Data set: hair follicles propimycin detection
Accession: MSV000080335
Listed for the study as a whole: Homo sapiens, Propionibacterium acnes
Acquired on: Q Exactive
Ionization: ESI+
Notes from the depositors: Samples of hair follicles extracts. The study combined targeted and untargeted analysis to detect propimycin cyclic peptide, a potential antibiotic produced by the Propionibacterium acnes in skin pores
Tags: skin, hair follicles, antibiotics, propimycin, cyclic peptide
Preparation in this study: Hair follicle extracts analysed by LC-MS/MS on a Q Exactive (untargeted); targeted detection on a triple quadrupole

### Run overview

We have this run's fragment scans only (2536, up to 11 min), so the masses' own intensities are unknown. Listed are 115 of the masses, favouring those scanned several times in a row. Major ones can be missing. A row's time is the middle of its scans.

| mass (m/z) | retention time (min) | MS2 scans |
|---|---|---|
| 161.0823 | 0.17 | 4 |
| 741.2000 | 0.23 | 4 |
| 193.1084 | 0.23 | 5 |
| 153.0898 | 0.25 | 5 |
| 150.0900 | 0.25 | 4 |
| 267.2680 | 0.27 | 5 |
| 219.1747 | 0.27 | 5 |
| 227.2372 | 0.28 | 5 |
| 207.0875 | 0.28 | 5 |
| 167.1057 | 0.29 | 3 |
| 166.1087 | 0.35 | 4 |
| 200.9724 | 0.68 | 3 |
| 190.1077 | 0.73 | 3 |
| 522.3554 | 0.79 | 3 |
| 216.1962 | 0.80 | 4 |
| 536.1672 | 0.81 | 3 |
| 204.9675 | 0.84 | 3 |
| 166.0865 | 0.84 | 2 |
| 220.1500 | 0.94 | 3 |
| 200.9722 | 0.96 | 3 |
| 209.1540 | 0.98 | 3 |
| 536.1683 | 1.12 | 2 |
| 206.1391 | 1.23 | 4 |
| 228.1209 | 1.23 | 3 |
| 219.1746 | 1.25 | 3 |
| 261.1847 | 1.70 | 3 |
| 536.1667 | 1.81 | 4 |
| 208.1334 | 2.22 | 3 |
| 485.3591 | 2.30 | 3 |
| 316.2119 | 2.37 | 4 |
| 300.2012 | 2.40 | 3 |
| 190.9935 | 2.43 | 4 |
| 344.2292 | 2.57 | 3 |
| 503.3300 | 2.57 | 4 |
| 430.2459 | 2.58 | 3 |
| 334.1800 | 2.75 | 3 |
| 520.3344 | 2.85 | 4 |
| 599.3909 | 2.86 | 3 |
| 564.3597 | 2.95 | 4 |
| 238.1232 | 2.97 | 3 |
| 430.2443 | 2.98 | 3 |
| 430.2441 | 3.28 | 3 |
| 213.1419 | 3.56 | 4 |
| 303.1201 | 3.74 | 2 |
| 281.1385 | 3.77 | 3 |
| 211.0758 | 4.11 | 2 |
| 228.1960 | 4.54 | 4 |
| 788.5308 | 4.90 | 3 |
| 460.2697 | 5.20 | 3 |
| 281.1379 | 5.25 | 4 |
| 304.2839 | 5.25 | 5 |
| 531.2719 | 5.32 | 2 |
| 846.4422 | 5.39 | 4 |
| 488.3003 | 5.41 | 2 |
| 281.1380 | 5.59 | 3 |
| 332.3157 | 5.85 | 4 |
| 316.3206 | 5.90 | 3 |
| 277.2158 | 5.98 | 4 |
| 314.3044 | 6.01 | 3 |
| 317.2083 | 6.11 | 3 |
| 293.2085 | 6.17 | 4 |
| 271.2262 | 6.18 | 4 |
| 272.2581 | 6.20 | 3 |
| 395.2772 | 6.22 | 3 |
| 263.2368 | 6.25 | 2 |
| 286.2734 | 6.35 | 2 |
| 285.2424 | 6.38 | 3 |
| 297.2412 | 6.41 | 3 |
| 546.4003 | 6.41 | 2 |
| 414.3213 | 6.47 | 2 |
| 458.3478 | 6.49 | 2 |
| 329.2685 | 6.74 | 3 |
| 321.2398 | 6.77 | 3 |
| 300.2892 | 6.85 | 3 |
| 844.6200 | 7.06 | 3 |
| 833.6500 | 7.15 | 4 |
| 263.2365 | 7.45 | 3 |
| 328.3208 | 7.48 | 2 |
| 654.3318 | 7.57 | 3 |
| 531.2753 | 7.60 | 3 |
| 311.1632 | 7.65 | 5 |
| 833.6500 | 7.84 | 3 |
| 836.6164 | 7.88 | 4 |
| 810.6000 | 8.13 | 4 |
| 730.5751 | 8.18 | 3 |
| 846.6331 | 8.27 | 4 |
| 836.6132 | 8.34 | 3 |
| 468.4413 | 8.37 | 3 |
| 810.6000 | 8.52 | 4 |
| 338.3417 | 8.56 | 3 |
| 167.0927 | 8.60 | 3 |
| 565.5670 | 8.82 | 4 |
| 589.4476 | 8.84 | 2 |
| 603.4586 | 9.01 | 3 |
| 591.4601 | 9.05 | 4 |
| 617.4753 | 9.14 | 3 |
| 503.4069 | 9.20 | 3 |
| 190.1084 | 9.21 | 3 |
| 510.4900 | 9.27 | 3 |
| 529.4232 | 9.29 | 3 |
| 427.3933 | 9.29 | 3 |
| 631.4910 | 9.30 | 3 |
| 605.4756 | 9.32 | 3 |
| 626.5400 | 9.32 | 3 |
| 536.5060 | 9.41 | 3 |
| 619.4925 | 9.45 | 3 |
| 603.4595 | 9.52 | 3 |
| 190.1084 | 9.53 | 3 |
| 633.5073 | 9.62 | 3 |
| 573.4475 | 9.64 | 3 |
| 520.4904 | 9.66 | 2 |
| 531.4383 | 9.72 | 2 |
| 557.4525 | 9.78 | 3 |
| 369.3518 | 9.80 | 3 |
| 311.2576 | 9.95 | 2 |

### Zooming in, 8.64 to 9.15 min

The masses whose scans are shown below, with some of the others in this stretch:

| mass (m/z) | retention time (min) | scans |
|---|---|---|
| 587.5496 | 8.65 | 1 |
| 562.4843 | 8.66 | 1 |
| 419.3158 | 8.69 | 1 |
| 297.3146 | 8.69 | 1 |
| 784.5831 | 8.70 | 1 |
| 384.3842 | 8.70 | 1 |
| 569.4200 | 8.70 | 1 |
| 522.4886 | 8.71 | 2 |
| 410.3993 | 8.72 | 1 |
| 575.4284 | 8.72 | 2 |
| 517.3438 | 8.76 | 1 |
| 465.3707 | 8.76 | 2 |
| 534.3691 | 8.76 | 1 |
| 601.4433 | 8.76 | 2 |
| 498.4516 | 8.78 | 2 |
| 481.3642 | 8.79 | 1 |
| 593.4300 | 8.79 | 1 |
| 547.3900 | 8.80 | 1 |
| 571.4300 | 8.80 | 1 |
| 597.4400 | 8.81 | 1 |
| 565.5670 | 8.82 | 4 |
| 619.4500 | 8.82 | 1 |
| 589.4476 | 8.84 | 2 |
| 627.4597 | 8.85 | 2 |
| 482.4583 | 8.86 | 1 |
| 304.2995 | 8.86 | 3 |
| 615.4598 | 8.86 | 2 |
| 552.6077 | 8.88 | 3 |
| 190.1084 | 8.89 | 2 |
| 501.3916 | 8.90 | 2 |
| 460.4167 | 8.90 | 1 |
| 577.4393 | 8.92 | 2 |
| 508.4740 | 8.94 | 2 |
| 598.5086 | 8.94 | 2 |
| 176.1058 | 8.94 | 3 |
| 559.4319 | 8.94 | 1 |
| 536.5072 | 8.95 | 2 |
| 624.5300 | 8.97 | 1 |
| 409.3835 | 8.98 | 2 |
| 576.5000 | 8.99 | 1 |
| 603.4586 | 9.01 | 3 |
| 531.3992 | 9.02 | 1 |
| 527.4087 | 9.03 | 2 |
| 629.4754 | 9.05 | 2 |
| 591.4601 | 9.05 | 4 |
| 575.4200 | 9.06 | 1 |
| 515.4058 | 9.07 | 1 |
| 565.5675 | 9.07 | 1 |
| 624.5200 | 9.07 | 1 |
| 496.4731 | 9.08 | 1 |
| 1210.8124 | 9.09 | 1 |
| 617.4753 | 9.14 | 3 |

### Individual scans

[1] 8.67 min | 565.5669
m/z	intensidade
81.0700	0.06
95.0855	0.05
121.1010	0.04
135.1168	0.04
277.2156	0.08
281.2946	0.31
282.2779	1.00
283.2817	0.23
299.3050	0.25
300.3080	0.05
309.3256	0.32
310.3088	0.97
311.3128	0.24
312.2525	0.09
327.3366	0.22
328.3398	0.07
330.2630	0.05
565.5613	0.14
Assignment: Likely N-[2-(hexadecanoylamino)ethyl]octadecanamide, CCCCCCCCCCCCCCCCCC(=O)NCCNC(=O)CCCCCCCCCCCCCCC or a close isomer (C36H72N2O2, [M+H]+). Estimated probability 0.72.
Peaks: 81.0700 C6H9+ | 95.0855 C7H11+ | 135.1168 C10H15+ | 277.2156 C18H29O2+ | 281.2946 C18H37N2+ | 282.2779 C18H36NO+ | 299.3050 C18H39N2O+ | 309.3256 C20H41N2+ | 310.3088 C20H40NO+ | 327.3366 C20H43N2O+ | 565.5613 C36H73N2O2+ precursor

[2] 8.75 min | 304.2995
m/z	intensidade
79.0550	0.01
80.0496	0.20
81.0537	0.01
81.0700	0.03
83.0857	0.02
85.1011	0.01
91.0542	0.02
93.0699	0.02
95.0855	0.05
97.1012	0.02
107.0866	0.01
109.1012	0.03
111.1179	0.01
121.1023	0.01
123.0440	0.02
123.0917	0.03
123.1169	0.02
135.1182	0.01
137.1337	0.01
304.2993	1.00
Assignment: Likely Cetylpyridinium, CCCCCCCCCCCCCCCC[n+]1ccccc1 or a close isomer (C21H38N, [M]+). A better scan would help confirm this. Estimated probability 0.83.
Peaks: 79.0550 C6H7+ | 80.0496 C5H6N+ | 81.0700 C6H9+ | 83.0857 C6H11+ | 85.1011 C6H13+ | 91.0542 C7H7+ | 93.0699 C7H9+ | 95.0855 C7H11+ | 97.1012 C7H13+ | 107.0866 C8H11+ | 109.1012 C8H13+ | 111.1179 C8H15+ | 304.2993 C21H38N+ precursor

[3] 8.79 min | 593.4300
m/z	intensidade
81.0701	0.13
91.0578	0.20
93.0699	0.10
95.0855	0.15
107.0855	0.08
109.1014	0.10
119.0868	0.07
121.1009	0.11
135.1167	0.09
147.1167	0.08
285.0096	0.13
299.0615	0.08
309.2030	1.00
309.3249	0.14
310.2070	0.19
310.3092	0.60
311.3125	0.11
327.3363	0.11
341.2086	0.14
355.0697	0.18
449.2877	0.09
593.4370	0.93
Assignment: Ranked ion formulas (unconfirmed): C30H62N2O7P+ 0.17. Fragments with one fitting formula: 147.1167 C11H15+, 135.1167 C10H15+, 109.1014 C8H13+, 107.0855 C8H11+, 95.0855 C7H11+, 93.0699 C7H9+, 81.0701 C6H9+.

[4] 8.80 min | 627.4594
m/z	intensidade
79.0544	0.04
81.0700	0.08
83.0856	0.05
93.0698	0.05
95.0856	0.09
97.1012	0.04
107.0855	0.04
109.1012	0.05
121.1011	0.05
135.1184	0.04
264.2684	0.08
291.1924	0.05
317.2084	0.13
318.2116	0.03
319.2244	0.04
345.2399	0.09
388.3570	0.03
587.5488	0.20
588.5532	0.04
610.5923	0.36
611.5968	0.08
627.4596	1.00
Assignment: Fragments with one fitting formula: 109.1012 C8H13+, 107.0855 C8H11+, 97.1012 C7H13+, 95.0856 C7H11+, 93.0698 C7H9+, 83.0856 C6H11+, 81.0700 C6H9+, 79.0544 C6H7+.

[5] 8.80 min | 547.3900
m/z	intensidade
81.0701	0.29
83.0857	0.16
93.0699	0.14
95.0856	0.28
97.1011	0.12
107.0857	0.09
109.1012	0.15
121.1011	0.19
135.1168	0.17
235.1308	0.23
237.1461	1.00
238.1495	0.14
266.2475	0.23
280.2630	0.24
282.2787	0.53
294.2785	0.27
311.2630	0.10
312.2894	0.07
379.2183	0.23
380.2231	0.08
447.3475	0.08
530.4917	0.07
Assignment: Fragments with one fitting formula: 135.1168 C10H15+, 109.1012 C8H13+, 107.0857 C8H11+, 97.1011 C7H13+, 95.0856 C7H11+, 93.0699 C7H9+, 83.0857 C6H11+, 81.0701 C6H9+.

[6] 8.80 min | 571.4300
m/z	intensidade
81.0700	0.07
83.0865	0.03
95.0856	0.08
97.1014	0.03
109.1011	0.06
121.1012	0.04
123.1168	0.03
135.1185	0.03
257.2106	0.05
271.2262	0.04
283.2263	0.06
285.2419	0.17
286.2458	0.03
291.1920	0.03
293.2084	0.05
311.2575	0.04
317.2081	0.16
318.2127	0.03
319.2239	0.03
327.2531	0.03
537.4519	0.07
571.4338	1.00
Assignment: Ranked ion formulas (unconfirmed): C31H59N2O7+ 0.16. Fragments with one fitting formula: 109.1011 C8H13+, 97.1014 C7H13+, 95.0856 C7H11+, 83.0865 C6H11+, 81.0700 C6H9+.

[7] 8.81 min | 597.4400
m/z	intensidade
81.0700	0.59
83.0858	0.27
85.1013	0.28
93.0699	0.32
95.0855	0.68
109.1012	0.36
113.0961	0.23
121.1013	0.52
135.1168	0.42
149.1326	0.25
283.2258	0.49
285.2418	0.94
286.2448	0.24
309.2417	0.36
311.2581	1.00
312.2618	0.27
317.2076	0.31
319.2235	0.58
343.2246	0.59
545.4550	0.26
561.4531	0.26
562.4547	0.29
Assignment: Fragments with one fitting formula: 149.1326 C11H17+, 135.1168 C10H15+, 109.1012 C8H13+, 95.0855 C7H11+, 93.0699 C7H9+, 85.1013 C6H13+, 83.0858 C6H11+, 81.0700 C6H9+.

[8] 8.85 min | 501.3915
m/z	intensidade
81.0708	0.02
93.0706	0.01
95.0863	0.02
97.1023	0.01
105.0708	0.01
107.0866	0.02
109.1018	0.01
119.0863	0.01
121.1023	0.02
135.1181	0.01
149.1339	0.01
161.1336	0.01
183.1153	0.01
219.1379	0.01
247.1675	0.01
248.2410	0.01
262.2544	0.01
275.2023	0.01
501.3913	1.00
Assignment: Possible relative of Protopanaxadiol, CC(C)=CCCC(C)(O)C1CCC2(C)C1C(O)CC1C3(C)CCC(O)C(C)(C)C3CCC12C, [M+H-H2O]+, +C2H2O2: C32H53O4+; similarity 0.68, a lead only. Fragments with one fitting formula: 161.1336 C12H17+, 119.0863 C9H11+, 109.1018 C8H13+, 107.0866 C8H11+, 105.0708 C8H9+, 97.1023 C7H13+, 95.0863 C7H11+, 93.0706 C7H9+, 81.0708 C6H9+.

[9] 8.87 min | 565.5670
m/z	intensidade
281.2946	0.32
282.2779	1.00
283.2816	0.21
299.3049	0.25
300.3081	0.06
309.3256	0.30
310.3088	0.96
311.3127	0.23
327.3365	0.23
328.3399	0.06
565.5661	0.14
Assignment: Likely N-[2-(hexadecanoylamino)ethyl]octadecanamide, CCCCCCCCCCCCCCCCCC(=O)NCCNC(=O)CCCCCCCCCCCCCCC or a close isomer (C36H72N2O2, [M+H]+). Estimated probability 0.73. Likely class: Fatty Acyls.
Peaks: 281.2946 C18H37N2+ | 282.2779 C18H36NO+ | 299.3049 C18H39N2O+ | 309.3256 C20H41N2+ | 310.3088 C20H40NO+ | 327.3365 C20H43N2O+ | 565.5661 C36H73N2O2+ precursor

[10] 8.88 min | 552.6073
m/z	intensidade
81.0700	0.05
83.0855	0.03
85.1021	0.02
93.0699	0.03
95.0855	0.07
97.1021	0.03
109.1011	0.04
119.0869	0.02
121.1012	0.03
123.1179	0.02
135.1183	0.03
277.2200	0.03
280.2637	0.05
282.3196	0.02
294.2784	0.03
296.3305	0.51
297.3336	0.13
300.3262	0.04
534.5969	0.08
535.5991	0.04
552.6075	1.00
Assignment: Best ion formula, uncertain: C37H78NO+. Estimated probability 0.70.
Peaks: 81.0700 C6H9+ | 83.0855 C6H11+ | 85.1021 C6H13+ | 95.0855 C7H11+ | 97.1021 C7H13+ | 109.1011 C8H13+ | 296.3305 C20H42N+ | 300.3262 C19H42NO+ | 534.5969 C37H76N+ | 552.6075 C37H78NO+ precursor

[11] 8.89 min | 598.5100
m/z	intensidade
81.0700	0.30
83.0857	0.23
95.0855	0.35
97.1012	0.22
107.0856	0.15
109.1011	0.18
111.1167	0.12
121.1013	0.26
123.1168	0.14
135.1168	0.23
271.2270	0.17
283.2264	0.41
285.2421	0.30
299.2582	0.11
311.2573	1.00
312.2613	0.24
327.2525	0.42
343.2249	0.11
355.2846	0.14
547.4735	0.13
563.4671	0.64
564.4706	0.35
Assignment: Fragments with one fitting formula: 135.1168 C10H15+, 111.1167 C8H15+, 109.1011 C8H13+, 107.0856 C8H11+, 97.1012 C7H13+, 95.0855 C7H11+, 83.0857 C6H11+, 81.0700 C6H9+.

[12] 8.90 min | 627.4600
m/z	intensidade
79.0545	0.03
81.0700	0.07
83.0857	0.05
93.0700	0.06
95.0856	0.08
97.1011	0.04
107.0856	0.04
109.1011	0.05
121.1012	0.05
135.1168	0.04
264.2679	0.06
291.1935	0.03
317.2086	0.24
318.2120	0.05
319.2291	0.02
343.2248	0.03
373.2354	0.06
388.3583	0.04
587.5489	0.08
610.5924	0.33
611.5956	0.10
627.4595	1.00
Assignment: Fragments with one fitting formula: 135.1168 C10H15+, 109.1011 C8H13+, 107.0856 C8H11+, 97.1011 C7H13+, 95.0856 C7H11+, 93.0700 C7H9+, 83.0857 C6H11+, 81.0700 C6H9+, 79.0545 C6H7+.

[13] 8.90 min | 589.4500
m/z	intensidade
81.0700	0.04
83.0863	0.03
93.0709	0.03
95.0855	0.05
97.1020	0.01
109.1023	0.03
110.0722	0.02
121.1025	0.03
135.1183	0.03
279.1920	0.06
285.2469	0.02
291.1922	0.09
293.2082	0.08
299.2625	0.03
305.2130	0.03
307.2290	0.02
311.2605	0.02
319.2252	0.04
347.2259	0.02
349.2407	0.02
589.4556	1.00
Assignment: Fragments with one fitting formula: 109.1023 C8H13+, 97.1020 C7H13+, 95.0855 C7H11+, 93.0709 C7H9+, 83.0863 C6H11+, 81.0700 C6H9+.

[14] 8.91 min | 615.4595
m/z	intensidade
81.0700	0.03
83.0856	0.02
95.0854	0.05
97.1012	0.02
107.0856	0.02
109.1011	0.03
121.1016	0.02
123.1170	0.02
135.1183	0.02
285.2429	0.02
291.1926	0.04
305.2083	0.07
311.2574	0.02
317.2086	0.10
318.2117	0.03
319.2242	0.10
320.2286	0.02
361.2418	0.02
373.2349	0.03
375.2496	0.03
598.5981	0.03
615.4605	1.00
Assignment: Best ion formula, uncertain: C36H64NaO6+. Estimated probability 0.56.
Peaks: 81.0700 C6H9+ | 83.0856 C6H11+ | 95.0854 C7H11+ | 97.1012 C7H13+ | 107.0856 C8H11+ | 109.1011 C8H13+ | 285.2429 C17H33O3+ | 291.1926 C16H28NaO3+ | 305.2083 C17H30NaO3+ | 317.2086 C18H30NaO3+ | 319.2242 C18H32NaO3+ | 373.2349 C21H34NaO4+ | 375.2496 C21H36NaO4+ | 615.4605 C36H64NaO6+ precursor

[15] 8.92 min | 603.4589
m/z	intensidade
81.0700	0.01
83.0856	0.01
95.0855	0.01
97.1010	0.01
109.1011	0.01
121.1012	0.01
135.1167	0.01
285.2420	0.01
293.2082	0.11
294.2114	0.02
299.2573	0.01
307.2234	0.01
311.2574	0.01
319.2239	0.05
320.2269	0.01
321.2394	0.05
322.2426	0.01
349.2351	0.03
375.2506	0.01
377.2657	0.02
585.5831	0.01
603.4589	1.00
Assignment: Best ion formula, uncertain: C35H64NaO6+.
Peaks: 81.0700 C6H9+ | 83.0856 C6H11+ | 95.0855 C7H11+ | 97.1010 C7H13+ | 109.1011 C8H13+ | 135.1167 C10H15+ | 285.2420 C17H33O3+ | 293.2082 C16H30NaO3+ | 299.2573 C18H35O3+ | 307.2234 C17H32NaO3+ | 319.2239 C18H32NaO3+ | 321.2394 C18H34NaO3+ | 375.2506 C21H36NaO4+ | 377.2657 C21H38NaO4+ | 603.4589 C35H64NaO6+ precursor

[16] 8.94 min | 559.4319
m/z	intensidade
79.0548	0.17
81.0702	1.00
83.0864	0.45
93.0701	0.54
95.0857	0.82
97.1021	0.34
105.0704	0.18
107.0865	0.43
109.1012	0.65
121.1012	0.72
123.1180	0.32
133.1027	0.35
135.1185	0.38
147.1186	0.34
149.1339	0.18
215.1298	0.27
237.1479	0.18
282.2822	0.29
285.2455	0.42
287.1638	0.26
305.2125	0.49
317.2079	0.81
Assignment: Ion C33H60NaO5+, likely [M+Na]+ of C33H60O5; structure open. Estimated probability 0.84.
Peaks: 79.0548 C6H7+ | 81.0702 C6H9+ | 83.0864 C6H11+ | 93.0701 C7H9+ | 95.0857 C7H11+ | 97.1021 C7H13+ | 105.0704 C8H9+ | 107.0865 C8H11+ | 109.1012 C8H13+ | 237.1479 C14H21O3+ | 305.2125 C19H29O3+ | 317.2079 C18H30NaO3+

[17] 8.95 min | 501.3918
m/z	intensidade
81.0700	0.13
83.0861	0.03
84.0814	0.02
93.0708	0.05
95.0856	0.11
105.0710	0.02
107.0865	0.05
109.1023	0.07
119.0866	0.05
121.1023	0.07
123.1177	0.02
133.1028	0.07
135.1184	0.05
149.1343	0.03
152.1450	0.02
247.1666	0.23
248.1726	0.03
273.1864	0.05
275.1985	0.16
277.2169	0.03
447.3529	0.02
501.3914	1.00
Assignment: Fragments with one fitting formula: 119.0866 C9H11+, 109.1023 C8H13+, 107.0865 C8H11+, 105.0710 C8H9+, 95.0856 C7H11+, 93.0708 C7H9+, 84.0814 C5H10N+, 83.0861 C6H11+, 81.0700 C6H9+.

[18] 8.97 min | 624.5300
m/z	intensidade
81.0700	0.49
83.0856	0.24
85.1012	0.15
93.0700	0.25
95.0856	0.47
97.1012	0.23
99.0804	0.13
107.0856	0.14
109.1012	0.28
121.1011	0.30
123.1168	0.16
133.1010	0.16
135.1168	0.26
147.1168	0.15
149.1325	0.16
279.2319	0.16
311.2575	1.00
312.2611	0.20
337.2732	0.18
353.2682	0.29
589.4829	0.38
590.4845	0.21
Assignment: Fragments with one fitting formula: 149.1325 C11H17+, 147.1168 C11H15+, 135.1168 C10H15+, 133.1010 C10H13+, 109.1012 C8H13+, 107.0856 C8H11+, 97.1012 C7H13+, 95.0856 C7H11+, 93.0700 C7H9+, 85.1012 C6H13+, 83.0856 C6H11+, 81.0700 C6H9+.

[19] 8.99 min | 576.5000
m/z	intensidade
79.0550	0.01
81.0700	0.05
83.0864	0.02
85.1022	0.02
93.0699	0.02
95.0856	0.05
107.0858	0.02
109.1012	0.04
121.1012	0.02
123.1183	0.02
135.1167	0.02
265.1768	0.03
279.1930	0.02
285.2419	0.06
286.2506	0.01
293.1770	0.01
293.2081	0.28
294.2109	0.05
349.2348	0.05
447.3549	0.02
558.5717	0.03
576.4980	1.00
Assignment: Best ion formula, uncertain: C36H66NO4+.

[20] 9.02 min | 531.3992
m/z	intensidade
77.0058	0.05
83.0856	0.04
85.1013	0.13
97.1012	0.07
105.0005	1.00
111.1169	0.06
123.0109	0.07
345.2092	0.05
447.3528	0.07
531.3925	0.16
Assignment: Fragments with one fitting formula: 111.1169 C8H15+, 97.1012 C7H13+, 85.1013 C6H13+.

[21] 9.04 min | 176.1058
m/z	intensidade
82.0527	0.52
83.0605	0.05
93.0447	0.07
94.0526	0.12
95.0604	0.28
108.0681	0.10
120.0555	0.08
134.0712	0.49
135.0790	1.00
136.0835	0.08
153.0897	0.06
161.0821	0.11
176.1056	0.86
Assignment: No annotation.

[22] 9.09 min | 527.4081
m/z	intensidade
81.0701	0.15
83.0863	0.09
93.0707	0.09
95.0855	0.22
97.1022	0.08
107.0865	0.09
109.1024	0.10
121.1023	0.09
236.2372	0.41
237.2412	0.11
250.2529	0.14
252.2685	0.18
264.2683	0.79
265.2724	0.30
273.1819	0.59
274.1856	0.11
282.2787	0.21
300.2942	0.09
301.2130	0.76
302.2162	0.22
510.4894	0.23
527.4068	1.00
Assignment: Ion C32H56NaO4+, likely [M+Na]+ of C32H56O4; structure open.

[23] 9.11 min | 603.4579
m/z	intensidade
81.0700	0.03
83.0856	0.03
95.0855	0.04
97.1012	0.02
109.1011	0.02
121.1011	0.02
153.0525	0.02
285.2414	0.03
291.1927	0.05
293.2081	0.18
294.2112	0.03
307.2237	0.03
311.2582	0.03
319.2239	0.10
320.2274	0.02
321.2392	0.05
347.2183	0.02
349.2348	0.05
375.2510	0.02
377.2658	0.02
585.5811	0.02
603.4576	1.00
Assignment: Best ion formula, uncertain: C35H64NaO6+.
Peaks: 81.0700 C6H9+ | 83.0856 C6H11+ | 95.0855 C7H11+ | 97.1012 C7H13+ | 109.1011 C8H13+ | 153.0525 C6H10NaO3+ | 285.2414 C17H33O3+ | 291.1927 C16H28NaO3+ | 293.2081 C16H30NaO3+ | 307.2237 C17H32NaO3+ | 311.2582 C19H35O3+ | 319.2239 C18H32NaO3+ | 321.2392 C18H34NaO3+ | 347.2183 C19H32NaO4+ | 349.2348 C19H34NaO4+ | 375.2510 C21H36NaO4+ | 377.2658 C21H38NaO4+ | 603.4576 C35H64NaO6+ precursor

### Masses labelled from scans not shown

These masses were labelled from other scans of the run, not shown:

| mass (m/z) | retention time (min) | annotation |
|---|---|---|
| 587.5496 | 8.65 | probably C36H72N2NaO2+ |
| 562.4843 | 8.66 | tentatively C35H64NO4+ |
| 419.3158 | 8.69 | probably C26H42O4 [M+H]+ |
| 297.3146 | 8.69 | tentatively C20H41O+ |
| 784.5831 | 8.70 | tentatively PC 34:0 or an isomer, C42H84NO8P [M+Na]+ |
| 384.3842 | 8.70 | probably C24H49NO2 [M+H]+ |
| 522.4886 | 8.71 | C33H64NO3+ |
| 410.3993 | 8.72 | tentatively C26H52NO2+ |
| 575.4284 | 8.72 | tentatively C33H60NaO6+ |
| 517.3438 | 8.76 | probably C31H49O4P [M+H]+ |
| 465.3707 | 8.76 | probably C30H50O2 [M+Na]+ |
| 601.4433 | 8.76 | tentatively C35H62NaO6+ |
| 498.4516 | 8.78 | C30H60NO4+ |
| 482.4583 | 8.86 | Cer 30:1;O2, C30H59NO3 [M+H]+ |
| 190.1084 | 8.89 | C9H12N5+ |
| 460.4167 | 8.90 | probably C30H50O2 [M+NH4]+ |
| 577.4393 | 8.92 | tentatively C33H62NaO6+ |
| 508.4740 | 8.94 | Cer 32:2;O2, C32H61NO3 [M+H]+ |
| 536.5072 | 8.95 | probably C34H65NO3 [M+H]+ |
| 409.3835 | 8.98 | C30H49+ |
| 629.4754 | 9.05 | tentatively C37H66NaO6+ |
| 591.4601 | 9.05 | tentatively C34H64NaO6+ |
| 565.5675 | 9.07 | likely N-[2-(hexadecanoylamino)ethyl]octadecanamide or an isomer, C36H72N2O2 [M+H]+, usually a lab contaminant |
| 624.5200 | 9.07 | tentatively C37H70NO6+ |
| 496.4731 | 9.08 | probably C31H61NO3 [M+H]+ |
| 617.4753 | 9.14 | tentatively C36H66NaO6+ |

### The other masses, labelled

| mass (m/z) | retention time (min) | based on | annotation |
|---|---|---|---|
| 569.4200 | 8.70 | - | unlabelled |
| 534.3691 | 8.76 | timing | probably [M+NH4]+ of the molecule that gives 517.3438 (C31H49O4P) |
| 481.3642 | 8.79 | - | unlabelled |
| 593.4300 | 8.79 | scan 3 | unlabelled |
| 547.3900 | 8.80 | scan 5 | unlabelled |
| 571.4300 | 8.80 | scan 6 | unlabelled |
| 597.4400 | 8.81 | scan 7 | unlabelled |
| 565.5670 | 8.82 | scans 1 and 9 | likely N-[2-(hexadecanoylamino)ethyl]octadecanamide or an isomer, C36H72N2O2 [M+H]+, usually a lab contaminant |
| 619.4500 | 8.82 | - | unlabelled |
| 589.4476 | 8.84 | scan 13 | unlabelled |
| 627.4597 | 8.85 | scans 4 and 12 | unlabelled |
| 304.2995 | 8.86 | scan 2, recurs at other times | likely Cetylpyridinium or an isomer, C21H38N [M]+, usually a lab contaminant (perhaps background, or a peak's tail) |
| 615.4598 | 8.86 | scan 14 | tentatively C36H64NaO6+ |
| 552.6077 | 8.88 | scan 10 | tentatively C37H78NO+ |
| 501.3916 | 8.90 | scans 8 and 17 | unlabelled |
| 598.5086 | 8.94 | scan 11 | unlabelled |
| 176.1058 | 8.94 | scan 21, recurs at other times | unlabelled (perhaps background, or a peak's tail) |
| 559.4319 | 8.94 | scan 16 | probably C33H60O5 [M+Na]+ |
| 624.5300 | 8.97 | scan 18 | unlabelled |
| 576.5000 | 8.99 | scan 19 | tentatively C36H66NO4+ |
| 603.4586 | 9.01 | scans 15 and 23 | tentatively C35H64NaO6+ |
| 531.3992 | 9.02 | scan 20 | unlabelled |
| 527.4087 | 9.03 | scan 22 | probably C32H56O4 [M+Na]+ |
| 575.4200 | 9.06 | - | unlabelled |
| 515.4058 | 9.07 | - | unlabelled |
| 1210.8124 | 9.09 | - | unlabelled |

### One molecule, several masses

- At 8.76 min, 2 masses probably come from one molecule, C31H49O4P: 517.3438 [M+H]+ and 534.3691 [M+NH4]+.